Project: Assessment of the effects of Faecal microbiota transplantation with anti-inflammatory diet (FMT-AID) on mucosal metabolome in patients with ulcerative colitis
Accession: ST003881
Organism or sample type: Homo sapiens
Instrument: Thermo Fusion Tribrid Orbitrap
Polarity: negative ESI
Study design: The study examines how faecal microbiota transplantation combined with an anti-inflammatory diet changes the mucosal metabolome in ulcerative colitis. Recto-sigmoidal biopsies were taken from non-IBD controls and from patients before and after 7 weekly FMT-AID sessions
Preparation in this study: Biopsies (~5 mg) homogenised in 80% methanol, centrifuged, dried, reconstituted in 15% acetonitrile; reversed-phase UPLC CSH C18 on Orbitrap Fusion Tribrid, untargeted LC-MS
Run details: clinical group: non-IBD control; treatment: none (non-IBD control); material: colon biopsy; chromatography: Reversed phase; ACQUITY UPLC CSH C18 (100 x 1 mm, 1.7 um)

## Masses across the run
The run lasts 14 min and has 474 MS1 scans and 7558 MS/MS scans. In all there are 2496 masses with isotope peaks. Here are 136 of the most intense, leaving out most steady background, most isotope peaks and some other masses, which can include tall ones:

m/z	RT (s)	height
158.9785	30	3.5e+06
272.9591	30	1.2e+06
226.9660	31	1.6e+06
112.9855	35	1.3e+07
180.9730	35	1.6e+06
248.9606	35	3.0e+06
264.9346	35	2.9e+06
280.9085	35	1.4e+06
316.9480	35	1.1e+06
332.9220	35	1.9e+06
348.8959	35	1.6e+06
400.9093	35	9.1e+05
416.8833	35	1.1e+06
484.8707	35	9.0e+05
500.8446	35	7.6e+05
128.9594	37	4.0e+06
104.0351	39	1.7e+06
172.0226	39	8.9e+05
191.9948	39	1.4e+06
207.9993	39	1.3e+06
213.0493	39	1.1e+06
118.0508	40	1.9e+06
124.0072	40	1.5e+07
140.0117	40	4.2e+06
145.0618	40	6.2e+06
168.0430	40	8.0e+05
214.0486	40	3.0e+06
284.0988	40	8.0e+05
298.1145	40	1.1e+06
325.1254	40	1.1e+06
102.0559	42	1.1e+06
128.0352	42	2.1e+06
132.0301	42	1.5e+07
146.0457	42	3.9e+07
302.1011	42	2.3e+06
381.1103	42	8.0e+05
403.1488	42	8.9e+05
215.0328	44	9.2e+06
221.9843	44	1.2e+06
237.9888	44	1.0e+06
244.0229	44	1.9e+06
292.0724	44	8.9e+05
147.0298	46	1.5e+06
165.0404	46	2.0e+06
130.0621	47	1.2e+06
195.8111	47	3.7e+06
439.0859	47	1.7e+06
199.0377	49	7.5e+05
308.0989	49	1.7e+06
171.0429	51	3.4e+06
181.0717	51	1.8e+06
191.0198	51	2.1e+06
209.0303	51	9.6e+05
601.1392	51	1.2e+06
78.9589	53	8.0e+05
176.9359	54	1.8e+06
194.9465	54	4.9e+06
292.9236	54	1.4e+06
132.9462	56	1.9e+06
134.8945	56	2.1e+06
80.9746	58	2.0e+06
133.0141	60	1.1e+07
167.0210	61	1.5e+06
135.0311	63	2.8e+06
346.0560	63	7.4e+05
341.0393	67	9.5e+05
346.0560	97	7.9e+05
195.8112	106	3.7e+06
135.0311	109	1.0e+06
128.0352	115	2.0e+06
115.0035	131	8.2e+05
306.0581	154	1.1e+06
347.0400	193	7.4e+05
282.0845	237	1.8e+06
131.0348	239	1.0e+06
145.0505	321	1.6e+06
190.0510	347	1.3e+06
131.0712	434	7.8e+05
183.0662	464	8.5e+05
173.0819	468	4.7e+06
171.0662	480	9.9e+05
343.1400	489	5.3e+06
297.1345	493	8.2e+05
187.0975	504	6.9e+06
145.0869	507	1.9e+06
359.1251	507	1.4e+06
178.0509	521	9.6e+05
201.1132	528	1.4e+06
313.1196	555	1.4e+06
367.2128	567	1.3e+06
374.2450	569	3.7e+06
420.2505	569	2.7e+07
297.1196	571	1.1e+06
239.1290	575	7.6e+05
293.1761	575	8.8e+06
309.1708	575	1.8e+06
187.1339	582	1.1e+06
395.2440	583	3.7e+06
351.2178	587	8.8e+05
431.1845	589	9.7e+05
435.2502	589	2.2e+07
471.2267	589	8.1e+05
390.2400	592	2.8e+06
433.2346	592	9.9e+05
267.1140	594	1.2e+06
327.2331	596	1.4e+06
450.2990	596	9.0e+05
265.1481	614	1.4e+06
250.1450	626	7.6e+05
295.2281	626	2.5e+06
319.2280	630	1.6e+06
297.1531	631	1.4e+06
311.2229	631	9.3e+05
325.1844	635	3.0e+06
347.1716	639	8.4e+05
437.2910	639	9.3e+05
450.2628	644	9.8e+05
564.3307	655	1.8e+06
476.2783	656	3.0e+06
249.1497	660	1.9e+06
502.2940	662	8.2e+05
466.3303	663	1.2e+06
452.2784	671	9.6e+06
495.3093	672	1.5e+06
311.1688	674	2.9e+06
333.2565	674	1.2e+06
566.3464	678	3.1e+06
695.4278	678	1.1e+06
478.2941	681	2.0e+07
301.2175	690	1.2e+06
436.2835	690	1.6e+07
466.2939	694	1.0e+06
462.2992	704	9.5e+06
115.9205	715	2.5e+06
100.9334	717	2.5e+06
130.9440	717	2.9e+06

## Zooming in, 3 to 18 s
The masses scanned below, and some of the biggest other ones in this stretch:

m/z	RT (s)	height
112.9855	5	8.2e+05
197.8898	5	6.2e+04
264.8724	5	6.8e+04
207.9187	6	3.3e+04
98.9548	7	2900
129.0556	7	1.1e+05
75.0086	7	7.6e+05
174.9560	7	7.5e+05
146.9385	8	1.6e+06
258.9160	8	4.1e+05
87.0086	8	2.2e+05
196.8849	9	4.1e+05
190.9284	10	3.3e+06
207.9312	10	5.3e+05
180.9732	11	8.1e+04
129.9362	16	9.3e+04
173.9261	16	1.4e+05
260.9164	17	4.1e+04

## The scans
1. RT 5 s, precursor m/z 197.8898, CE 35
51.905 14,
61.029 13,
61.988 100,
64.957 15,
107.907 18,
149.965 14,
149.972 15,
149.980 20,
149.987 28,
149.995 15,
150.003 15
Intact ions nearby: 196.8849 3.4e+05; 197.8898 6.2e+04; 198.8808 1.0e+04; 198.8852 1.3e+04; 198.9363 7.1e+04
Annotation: Reads as inorganic or metal-containing ion. This scan alone may not settle the call. Confidence 0.78.

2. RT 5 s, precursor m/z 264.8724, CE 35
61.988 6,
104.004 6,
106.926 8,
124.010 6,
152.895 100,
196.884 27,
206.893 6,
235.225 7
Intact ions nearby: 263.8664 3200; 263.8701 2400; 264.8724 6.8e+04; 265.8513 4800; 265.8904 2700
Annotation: Reads as inorganic or metal-containing ion. Confidence 0.80.

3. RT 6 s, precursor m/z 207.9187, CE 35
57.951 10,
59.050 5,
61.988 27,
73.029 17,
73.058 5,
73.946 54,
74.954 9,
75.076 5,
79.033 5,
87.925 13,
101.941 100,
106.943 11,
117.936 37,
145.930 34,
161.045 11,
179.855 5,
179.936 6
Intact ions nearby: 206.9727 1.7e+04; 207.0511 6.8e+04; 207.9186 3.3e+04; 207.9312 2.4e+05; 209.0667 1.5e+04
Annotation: Reads as inorganic or metal-containing ion. Confidence 0.80. The spectrum may be mixed.

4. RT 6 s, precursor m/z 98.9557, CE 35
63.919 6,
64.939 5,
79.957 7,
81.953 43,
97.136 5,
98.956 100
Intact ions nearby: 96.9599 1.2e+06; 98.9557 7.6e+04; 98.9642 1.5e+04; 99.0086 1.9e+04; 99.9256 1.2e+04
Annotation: Reads as inorganic or metal-containing ion. Confidence 0.65.

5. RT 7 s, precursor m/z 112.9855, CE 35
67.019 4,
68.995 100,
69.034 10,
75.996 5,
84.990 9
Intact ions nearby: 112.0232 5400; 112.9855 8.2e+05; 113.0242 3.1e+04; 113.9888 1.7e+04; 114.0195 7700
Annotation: [M-H]- of C2HF3O2, probably Trifluoroacetic acid, O=C(O)C(F)(F)F. Confidence 0.81.
Annotated peaks:
  68.995 CF3- (loss of CO2)
  84.990 CF3O- (loss of CO)
Structure candidates for C2HF3O2 [M-H]-, most likely first:
  81% Trifluoroacetic acid, O=C(O)C(F)(F)F
  19% not listed

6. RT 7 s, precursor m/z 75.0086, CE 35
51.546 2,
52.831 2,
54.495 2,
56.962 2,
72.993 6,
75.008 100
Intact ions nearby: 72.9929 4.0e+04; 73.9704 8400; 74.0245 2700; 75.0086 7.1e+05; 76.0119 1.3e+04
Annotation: Ion formula probably C2H3O3-. May be an in-source fragment.

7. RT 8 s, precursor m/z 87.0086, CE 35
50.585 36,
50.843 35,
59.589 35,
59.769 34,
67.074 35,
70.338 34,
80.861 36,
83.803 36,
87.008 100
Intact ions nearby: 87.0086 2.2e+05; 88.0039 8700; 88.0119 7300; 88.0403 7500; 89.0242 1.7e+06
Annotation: Ion formula probably C3H3O3-. Another ion of the same compound would help confirm this. Much of the strong signal is not assigned to this ion.

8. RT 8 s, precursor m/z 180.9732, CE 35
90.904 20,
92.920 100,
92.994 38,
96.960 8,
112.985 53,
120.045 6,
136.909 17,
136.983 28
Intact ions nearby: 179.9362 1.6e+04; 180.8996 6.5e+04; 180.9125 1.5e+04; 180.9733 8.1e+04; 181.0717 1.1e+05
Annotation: Ion formula probably C3HF3NaO4-. Another ion of the same compound would help confirm this. Much of the strong signal is not assigned to this ion. The spectrum may be mixed.

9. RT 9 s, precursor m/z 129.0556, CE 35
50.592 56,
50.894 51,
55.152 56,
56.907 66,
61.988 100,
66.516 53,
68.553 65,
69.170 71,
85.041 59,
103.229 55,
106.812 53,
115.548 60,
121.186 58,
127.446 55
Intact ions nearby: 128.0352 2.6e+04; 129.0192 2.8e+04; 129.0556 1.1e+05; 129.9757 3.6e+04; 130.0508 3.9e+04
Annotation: Ion formula probably C6H9O3-. This scan alone may not settle the call. Much of the strong signal is not assigned to this ion.

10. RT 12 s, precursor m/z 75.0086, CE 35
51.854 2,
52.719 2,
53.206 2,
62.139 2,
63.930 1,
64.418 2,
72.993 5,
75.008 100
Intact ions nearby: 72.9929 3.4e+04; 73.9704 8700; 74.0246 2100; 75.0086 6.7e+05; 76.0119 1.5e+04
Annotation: Ion formula C2H3O3-; adduct and structure open. This scan alone may not settle the call.

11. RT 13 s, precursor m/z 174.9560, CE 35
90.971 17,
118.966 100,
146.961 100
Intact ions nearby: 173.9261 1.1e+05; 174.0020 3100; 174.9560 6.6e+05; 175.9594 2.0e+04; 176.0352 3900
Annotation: Probably not a sample metabolite as such: calcium adduct ion, CaC3H3O6-. Confidence 0.89.

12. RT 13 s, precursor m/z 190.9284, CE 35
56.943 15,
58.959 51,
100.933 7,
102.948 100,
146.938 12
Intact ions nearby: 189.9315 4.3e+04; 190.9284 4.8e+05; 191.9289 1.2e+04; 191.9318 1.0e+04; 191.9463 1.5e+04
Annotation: Reads as inorganic or metal-containing ion. Confidence 0.80.

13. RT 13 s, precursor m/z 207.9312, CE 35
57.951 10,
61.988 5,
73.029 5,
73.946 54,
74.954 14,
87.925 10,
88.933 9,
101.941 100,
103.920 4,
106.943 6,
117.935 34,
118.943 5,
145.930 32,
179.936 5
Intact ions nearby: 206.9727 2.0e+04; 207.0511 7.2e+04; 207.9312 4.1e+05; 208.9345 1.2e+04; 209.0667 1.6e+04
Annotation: Reads as inorganic or metal-containing ion. Confidence 0.80.

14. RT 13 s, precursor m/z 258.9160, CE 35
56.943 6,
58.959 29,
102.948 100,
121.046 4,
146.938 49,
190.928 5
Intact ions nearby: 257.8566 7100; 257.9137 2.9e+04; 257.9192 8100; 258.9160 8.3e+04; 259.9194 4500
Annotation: Reads as inorganic or metal-containing ion. Confidence 0.80.

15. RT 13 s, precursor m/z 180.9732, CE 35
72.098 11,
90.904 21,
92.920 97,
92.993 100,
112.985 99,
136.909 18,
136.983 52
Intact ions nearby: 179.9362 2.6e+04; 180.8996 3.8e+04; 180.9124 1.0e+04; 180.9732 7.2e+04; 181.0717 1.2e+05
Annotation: [M-H+HCOONa]- of C2HF3O2; best candidate, uncertain: Trifluoroacetic acid, O=C(O)C(F)(F)F. Another ion of the same compound would help confirm this. Confidence 0.69. The spectrum may be mixed.
Annotated peaks:
  112.985 C2F3O2- (loss of CHNaO2)
  136.983 C2HF3NaO2- (loss of CO2)

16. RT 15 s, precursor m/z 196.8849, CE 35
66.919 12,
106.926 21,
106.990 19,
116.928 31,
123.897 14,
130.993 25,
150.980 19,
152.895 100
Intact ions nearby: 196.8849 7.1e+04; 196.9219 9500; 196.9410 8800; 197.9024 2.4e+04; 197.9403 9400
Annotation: Reads as inorganic or metal-containing ion. Confidence 0.80.

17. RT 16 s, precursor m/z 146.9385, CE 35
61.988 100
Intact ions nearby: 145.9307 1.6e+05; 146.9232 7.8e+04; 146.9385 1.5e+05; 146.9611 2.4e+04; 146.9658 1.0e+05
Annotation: Probably not a sample metabolite as such: iron adduct ion, FeC2H3O4-. This scan alone may not settle the call. Confidence 0.94. The spectrum may be mixed.

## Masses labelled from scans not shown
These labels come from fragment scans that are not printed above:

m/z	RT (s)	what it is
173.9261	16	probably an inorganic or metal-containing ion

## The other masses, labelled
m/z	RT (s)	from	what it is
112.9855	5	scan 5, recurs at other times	likely Trifluoroacetic acid, C2HF3O2 [M-H]-, usually a lab contaminant (perhaps background, or a peak's tail)
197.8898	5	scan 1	probably an inorganic or metal-containing ion
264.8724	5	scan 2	probably an inorganic or metal-containing ion
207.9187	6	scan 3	probably an inorganic or metal-containing ion
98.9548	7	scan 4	probably an inorganic or metal-containing ion
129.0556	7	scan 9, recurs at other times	tentatively C6H9O3- (the spectrum may be mixed) (perhaps background, or a peak's tail)
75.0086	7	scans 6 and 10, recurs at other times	tentatively C2H3O3- (perhaps background, or a peak's tail)
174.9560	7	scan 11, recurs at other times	probably a calcium adduct ion (perhaps background, or a peak's tail)
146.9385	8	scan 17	probably an iron adduct ion
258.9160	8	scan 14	probably an inorganic or metal-containing ion
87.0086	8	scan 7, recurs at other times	tentatively C3H3O3- (the spectrum may be mixed) (perhaps background, or a peak's tail)
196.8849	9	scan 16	probably an inorganic or metal-containing ion
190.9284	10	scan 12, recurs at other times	probably an inorganic or metal-containing ion (perhaps background, or a peak's tail)
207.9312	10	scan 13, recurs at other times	probably an inorganic or metal-containing ion (perhaps background, or a peak's tail)
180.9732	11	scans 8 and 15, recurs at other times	tentatively Trifluoroacetic acid, C2HF3O2 [M-H+HCOONa]- (the spectrum may be mixed), usually a lab contaminant (perhaps background, or a peak's tail)
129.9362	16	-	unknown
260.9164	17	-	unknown